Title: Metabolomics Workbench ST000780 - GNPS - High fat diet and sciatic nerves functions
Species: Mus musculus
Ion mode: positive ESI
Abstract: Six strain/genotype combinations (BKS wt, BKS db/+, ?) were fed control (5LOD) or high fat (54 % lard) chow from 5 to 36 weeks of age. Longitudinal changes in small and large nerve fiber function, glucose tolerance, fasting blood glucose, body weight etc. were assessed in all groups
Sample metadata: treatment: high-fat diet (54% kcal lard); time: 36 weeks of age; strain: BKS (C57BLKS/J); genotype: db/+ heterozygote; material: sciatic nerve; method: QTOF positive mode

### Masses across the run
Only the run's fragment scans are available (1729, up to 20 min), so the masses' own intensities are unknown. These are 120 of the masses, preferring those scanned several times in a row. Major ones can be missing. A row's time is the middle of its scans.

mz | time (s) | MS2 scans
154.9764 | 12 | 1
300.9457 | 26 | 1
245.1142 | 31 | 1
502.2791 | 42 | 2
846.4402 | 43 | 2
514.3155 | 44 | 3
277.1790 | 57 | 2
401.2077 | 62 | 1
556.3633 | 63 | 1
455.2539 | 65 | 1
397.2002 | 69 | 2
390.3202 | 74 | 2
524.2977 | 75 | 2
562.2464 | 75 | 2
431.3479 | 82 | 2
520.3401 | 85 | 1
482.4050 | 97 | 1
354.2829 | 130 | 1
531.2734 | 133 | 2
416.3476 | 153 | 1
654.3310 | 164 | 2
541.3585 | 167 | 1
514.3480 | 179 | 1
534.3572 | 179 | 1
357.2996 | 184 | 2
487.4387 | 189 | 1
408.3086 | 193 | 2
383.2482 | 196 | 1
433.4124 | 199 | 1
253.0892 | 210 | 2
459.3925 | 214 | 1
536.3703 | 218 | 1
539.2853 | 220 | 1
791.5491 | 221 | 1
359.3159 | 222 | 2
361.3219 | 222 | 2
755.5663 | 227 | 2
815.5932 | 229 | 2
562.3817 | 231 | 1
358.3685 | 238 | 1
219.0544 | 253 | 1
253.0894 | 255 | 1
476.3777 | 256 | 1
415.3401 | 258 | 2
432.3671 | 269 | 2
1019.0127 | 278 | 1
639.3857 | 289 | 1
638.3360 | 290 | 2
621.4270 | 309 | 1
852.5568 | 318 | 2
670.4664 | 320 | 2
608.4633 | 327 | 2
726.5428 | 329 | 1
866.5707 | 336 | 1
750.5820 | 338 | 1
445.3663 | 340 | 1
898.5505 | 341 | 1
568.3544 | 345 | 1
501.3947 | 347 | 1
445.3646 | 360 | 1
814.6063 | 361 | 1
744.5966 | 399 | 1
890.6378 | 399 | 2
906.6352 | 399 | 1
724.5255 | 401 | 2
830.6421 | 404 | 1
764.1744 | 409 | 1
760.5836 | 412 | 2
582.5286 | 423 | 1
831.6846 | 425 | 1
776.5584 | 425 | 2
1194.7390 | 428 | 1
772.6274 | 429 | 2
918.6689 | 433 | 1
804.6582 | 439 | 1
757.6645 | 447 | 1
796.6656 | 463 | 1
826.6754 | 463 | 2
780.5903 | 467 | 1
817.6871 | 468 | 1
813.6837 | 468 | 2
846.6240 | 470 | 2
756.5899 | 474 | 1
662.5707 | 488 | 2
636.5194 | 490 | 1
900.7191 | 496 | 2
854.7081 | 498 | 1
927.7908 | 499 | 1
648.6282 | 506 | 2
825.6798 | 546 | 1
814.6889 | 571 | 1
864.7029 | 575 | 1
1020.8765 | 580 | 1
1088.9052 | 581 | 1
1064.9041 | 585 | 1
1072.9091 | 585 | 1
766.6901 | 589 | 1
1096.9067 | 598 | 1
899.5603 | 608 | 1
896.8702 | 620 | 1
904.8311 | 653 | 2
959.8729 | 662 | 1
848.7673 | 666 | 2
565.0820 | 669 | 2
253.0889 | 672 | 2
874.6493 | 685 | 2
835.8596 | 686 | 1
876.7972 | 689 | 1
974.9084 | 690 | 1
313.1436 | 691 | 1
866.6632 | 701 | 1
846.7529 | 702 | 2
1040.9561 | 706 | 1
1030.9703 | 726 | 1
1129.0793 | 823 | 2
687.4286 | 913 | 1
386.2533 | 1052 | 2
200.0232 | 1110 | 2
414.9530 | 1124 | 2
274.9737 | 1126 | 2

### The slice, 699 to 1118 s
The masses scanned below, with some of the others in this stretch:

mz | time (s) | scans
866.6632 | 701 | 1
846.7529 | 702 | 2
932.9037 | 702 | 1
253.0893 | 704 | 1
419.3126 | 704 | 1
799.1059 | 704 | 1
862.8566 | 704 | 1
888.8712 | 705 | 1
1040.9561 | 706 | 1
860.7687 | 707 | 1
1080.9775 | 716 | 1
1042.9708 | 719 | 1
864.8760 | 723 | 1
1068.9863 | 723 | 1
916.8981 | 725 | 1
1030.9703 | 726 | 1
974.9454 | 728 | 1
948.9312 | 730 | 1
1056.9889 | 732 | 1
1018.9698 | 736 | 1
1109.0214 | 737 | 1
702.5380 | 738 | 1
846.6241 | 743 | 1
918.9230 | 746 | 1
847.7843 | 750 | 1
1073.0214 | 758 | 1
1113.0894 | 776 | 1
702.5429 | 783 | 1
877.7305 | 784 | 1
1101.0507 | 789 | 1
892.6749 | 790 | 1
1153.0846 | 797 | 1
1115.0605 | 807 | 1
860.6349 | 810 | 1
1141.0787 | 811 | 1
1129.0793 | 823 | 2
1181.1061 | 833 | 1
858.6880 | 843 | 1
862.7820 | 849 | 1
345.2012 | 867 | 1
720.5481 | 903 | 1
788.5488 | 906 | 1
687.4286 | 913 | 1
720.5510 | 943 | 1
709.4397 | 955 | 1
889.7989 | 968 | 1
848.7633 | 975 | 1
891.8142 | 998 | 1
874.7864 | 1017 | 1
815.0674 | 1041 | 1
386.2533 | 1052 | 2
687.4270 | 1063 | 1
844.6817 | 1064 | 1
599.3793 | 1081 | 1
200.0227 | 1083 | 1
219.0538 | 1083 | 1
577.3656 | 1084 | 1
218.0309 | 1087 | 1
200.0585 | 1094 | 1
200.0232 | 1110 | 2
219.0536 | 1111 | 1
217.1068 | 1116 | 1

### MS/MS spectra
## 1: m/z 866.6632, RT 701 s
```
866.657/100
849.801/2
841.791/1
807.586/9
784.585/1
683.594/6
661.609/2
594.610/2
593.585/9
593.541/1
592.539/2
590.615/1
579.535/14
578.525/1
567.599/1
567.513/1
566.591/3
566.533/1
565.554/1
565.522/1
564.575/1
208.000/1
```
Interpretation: Likely the lipid PC 40:1 (C48H94NO8P, [M+Na]+). A better scan would help confirm this. Confidence 0.73.
Peak formulas, by exact mass: 564.575 C37H74NO2+ | 565.522 C36H69O4+ | 565.554 C37H73O3+ | 566.533 C37H69NNaO+ | 566.591 C37H76NO2+ | 567.513 C37H68NaO2+ | 593.585 C39H77O3+ | 807.586 C45H85NaO8P+ | 866.657 C48H94NNaO8P+ precursor

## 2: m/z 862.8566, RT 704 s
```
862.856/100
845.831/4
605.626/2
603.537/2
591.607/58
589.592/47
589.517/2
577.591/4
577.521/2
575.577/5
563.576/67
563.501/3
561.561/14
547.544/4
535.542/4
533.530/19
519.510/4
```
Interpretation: Formula C56H108O4 ([M+NH4]+), rings plus double bonds: 3. No structure assigned.
Peak formulas, by exact mass: 533.530 C36H69O2+ | 535.542 C36H71O2+ | 547.544 C37H71O2+ | 561.561 C38H73O2+ | 563.576 C38H75O2+ | 575.577 C39H75O2+ | 577.591 C39H77O2+ | 589.592 C40H77O2+ | 591.607 C40H79O2+ | 845.831 C56H109O4+ | 862.856 C56H112NO4+ precursor

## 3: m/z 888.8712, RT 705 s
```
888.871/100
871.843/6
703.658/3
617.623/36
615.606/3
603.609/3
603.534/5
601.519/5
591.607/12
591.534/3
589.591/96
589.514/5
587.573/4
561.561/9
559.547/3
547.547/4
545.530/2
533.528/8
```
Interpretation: Formula only (level 4): C58H110O4, [M+NH4]+.
Peak formulas, by exact mass: 533.528 C36H69O2+ | 561.561 C38H73O2+ | 589.591 C40H77O2+ | 591.607 C40H79O2+ | 617.623 C42H81O2+ | 888.871 C58H114NO4+ precursor

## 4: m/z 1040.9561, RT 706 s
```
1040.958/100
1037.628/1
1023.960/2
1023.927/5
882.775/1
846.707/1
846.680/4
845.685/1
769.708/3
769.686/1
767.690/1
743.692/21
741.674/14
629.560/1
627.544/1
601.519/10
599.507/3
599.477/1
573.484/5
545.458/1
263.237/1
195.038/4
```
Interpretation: C67H126NO6+; most likely C67H122O6 as [M+NH4]+. No structure assigned. Confidence 0.95. Class: Glycerolipids.
Peak formulas, by exact mass: 599.507 C39H67O4+ | 601.519 C39H69O4+ | 741.674 C49H89O4+ | 743.692 C49H91O4+ | 767.690 C51H91O4+ | 769.708 C51H93O4+ | 1023.927 C67H123O6+ | 1040.958 C67H126NO6+ precursor

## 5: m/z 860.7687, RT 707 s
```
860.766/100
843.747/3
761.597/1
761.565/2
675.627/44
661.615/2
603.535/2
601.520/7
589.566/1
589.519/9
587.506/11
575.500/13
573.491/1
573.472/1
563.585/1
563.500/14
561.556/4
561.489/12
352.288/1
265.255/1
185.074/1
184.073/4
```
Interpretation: [M+NH4]+ of TG 51:3, C54H98O6 (rule-based lipid annotation).
Peak formulas, by exact mass: 561.489 C36H65O4+ | 587.506 C38H67O4+ | 589.519 C38H69O4+ | 601.520 C39H69O4+ | 603.535 C39H71O4+ | 675.627 C44H83O4+ | 843.747 C54H99O6+ | 860.766 C54H102NO6+ precursor

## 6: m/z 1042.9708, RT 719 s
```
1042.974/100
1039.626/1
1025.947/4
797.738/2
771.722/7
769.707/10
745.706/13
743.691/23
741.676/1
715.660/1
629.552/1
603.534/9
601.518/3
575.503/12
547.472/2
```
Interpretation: Tentative composition C67H128NO6+.
Peak formulas, by exact mass: 575.503 C37H67O4+ | 601.518 C39H69O4+ | 603.534 C39H71O4+ | 741.676 C49H89O4+ | 743.691 C49H91O4+ | 745.706 C49H93O4+ | 769.707 C51H93O4+ | 771.722 C51H95O4+ | 797.738 C53H97O4+ | 1025.947 C67H125O6+ | 1042.974 C67H128NO6+ precursor

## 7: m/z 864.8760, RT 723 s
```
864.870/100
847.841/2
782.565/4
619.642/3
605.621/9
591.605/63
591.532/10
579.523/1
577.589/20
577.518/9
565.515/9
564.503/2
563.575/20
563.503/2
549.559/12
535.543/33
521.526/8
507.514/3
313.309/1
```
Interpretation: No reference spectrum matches. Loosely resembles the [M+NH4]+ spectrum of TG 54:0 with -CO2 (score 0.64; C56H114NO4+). No formula scored well.

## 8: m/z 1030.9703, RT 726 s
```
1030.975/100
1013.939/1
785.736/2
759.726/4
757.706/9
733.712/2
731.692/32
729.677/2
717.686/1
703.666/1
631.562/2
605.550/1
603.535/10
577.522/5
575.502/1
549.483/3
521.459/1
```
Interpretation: C66H128NO6+; most likely C66H124O6 as [M+NH4]+. No structure assigned. Confidence 0.93. Class: Glycerolipids.
Peak formulas, by exact mass: 577.522 C37H69O4+ | 603.535 C39H71O4+ | 703.666 C46H87O4+ | 729.677 C48H89O4+ | 731.692 C48H91O4+ | 733.712 C48H93O4+ | 757.706 C50H93O4+ | 759.726 C50H95O4+ | 785.736 C52H97O4+ | 1030.975 C66H128NO6+ precursor

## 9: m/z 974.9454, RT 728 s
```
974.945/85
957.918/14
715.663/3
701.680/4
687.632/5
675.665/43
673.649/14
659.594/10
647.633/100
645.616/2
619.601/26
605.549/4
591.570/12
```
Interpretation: Tentative composition C63H124NO5+.
Peak formulas, by exact mass: 591.570 C39H75O3+ | 605.549 C39H73O4+ | 619.601 C41H79O3+ | 647.633 C43H83O3+ | 673.649 C45H85O3+ | 675.665 C45H87O3+ | 701.680 C47H89O3+ | 957.918 C63H121O5+ | 974.945 C63H124NO5+ precursor

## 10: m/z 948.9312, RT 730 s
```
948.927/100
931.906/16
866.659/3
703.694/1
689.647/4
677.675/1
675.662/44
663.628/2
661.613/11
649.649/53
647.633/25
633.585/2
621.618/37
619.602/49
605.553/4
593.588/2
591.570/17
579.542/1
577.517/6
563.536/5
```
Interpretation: Tentative composition C61H122NO5+.
Peak formulas, by exact mass: 591.570 C39H75O3+ | 619.602 C41H79O3+ | 621.618 C41H81O3+ | 647.633 C43H83O3+ | 649.649 C43H85O3+ | 663.628 C43H83O4+ | 675.662 C45H87O3+ | 931.906 C61H119O5+ | 948.927 C61H122NO5+ precursor

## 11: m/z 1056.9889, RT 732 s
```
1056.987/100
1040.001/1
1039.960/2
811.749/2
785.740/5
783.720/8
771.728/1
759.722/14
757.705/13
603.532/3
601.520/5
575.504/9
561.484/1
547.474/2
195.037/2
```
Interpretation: Tentative composition C68H130NO6+.
Peak formulas, by exact mass: 601.520 C39H69O4+ | 757.705 C50H93O4+ | 759.722 C50H95O4+ | 783.720 C52H95O4+ | 785.740 C52H97O4+ | 1039.960 C68H127O6+ | 1056.987 C68H130NO6+ precursor

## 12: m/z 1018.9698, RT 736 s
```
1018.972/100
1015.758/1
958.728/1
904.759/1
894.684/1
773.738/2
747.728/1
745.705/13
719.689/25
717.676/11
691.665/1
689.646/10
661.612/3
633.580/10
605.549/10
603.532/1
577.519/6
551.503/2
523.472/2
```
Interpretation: triacylglycerol; TG 62:1; C65H124O6; [M+NH4]+.
Peak formulas, by exact mass: 577.519 C37H69O4+ | 605.549 C39H73O4+ | 633.580 C41H77O4+ | 661.612 C43H81O4+ | 689.646 C45H85O4+ | 717.676 C47H89O4+ | 719.689 C47H91O4+ | 745.705 C49H93O4+ | 773.738 C51H97O4+ | 1018.972 C65H128NO6+ precursor

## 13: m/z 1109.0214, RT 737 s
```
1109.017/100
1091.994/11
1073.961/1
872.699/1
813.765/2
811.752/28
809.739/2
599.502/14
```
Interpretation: C72H134NO6+; most likely C72H130O6 as [M+NH4]+. No structure assigned. Confidence 0.90. Class: Glycerolipids.
Peak formulas, by exact mass: 809.739 C54H97O4+ | 811.752 C54H99O4+ | 1091.994 C72H131O6+ | 1109.017 C72H134NO6+ precursor

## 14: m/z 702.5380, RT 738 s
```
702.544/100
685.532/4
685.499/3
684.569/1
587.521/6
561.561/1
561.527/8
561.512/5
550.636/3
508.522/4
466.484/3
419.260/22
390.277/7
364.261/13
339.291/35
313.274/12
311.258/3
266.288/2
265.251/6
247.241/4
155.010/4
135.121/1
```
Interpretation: C39H77NO7P+; most likely C39H76NO7P as [M+H]+. No structure assigned. Confidence 0.82.
Peak formulas, by exact mass: 155.010 C3H8O5P+ | 247.241 C18H31+ | 311.258 C19H35O3+ | 313.274 C19H37O3+ | 339.291 C21H39O3+ | 364.261 C18H39NO4P+ | 390.277 C20H41NO4P+ | 561.527 C37H69O3+ | 702.544 C39H77NO7P+ precursor

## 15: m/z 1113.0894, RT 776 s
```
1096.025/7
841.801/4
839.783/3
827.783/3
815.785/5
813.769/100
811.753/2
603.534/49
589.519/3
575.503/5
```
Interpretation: Tentative composition C73H142NO5+.
Peak formulas, by exact mass: 813.769 C54H101O4+ | 815.785 C54H103O4+

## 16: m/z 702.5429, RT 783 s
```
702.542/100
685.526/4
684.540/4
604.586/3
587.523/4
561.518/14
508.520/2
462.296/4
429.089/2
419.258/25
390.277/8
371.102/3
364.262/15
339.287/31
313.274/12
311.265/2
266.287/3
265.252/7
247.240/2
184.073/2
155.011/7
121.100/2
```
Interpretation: The ion is C39H77NO7P+. Confidence 1.00.
Peak formulas, by exact mass: 155.011 C3H8O5P+ | 184.073 C5H15NO4P+ | 265.252 C18H33O+ | 313.274 C19H37O3+ | 364.262 C18H39NO4P+ | 390.277 C20H41NO4P+ | 419.258 C21H40O6P+ | 462.296 C23H45NO6P+ | 702.542 C39H77NO7P+ precursor

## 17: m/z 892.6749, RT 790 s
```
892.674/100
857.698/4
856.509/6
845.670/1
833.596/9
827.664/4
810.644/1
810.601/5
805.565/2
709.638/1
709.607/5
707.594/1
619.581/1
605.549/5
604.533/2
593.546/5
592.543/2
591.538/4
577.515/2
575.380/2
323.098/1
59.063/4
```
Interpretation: Tentative composition C50H96NNaO8P+. Confidence 0.56.
Peak formulas, by exact mass: 591.538 C38H71O4+ | 604.533 C38H70NO4+ | 810.644 C47H89NO7P+ | 892.674 C50H96NNaO8P+ precursor

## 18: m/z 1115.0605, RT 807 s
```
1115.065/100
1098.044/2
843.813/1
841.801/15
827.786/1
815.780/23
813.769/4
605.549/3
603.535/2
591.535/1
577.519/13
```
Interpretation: The ion is C72H140NO6+. Confidence 0.99. Class: Glycerolipids.
Peak formulas, by exact mass: 813.769 C54H101O4+ | 815.780 C53H101NO4+• | 827.786 C55H103O4+ | 841.801 C56H105O4+ | 1098.044 C72H137O6+ | 1115.065 C72H140NO6+ precursor

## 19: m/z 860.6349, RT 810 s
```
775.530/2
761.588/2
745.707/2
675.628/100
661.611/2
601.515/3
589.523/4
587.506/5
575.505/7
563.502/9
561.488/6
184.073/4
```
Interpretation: PS 41:1, C47H90NO10P, [M+H]+; phosphatidylserine by its class-specific fragments.
Peak formulas, by exact mass: 561.488 C36H65O4+ | 563.502 C36H67O4+ | 575.505 C37H67O4+ | 587.506 C38H67O4+ | 675.628 C44H83O4+

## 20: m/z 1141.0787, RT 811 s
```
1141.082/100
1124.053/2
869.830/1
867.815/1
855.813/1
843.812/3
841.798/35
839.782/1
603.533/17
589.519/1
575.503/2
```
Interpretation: Tentative composition C74H142NO6+.
Peak formulas, by exact mass: 841.798 C56H105O4+ | 843.812 C56H107O4+ | 867.815 C58H107O4+ | 1124.053 C74H139O6+ | 1141.082 C74H142NO6+ precursor

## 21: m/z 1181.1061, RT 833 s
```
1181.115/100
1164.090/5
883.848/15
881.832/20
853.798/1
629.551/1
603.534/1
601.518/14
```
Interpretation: Tentative composition C77H146NO6+.
Peak formulas, by exact mass: 853.798 C57H105O4+ | 881.832 C59H109O4+ | 883.848 C59H111O4+ | 1164.090 C77H143O6+ | 1181.115 C77H146NO6+ precursor

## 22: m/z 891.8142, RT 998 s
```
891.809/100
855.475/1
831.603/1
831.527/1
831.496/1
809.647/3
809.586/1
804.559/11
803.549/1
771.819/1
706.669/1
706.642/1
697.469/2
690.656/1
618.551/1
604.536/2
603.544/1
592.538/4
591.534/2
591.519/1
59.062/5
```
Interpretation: Tentative composition C55H107N2O6+. Another ion of the same compound would help confirm this.

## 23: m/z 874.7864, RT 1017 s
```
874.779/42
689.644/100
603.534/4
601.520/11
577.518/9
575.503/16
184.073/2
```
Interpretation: C55H104NO6+; most likely C55H100O6 as [M+NH4]+. No structure assigned. Confidence 0.97.
Peak formulas, by exact mass: 575.503 C37H67O4+ | 577.518 C37H69O4+ | 601.520 C39H69O4+ | 603.534 C39H71O4+ | 689.644 C45H85O4+ | 874.779 C55H104NO6+ precursor

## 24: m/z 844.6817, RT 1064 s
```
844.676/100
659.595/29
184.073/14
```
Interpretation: C48H95NO8P+; most likely C48H94NO8P as [M+H]+. No structure assigned. Confidence 0.75. Class: Glycerophospholipids. A better scan would help confirm this.
Peak formulas, by exact mass: 184.073 C5H15NO4P+ | 659.595 C43H79O4+ | 844.676 C48H95NO8P+ precursor

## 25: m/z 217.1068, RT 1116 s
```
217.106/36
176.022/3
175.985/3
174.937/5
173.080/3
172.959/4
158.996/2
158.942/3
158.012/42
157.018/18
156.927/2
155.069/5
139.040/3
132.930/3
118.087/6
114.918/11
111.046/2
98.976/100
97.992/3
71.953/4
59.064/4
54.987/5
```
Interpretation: Tentative composition C10H17O5+. This spectrum alone may not be enough to confirm it.

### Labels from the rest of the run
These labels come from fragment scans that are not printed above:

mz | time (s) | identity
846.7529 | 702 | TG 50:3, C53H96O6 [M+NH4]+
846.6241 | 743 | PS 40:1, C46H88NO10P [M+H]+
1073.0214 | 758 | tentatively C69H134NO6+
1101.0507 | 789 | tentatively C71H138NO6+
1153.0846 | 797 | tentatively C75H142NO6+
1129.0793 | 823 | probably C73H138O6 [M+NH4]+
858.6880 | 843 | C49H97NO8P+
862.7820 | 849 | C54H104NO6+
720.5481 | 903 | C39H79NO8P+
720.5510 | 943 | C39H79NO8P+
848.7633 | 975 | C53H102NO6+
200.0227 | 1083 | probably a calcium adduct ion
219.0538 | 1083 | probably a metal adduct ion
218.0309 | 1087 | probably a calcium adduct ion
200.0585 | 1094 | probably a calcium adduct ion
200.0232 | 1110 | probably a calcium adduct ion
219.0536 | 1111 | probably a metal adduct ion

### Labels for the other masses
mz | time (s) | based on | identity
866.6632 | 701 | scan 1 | likely PC 40:1, C48H94NO8P [M+Na]+
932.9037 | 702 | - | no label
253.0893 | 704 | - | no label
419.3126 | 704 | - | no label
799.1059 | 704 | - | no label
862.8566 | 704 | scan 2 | probably C56H108O4 [M+NH4]+
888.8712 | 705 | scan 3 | probably C58H110O4 [M+NH4]+
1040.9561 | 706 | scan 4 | probably C67H122O6 [M+NH4]+
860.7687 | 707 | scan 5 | TG 51:3, C54H98O6 [M+NH4]+
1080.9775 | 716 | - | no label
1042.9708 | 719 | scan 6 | tentatively C67H128NO6+
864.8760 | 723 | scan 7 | no label
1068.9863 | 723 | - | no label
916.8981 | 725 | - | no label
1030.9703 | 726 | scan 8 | probably C66H124O6 [M+NH4]+
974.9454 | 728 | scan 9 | tentatively C63H124NO5+
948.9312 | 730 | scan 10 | tentatively C61H122NO5+
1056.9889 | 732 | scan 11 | tentatively C68H130NO6+
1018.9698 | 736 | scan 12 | TG 62:1, C65H124O6 [M+NH4]+
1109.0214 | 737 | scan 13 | probably C72H130O6 [M+NH4]+
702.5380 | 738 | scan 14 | probably C39H76NO7P [M+H]+
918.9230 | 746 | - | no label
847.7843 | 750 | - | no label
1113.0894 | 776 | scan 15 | tentatively C73H142NO5+
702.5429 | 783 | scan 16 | C39H77NO7P+
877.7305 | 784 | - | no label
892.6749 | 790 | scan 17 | tentatively C50H96NNaO8P+
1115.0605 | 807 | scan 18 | C72H140NO6+
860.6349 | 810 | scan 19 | PS 41:1, C47H90NO10P [M+H]+
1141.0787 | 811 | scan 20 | tentatively C74H142NO6+
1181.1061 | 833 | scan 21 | tentatively C77H146NO6+
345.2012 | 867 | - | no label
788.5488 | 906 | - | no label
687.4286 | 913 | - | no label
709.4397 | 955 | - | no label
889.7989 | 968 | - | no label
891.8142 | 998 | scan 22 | tentatively C55H107N2O6+
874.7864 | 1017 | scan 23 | probably C55H100O6 [M+NH4]+
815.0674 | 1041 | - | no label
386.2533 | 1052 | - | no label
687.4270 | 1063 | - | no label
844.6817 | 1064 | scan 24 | probably C48H94NO8P [M+H]+
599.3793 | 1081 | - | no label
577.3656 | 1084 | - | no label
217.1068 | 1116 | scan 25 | tentatively C10H17O5+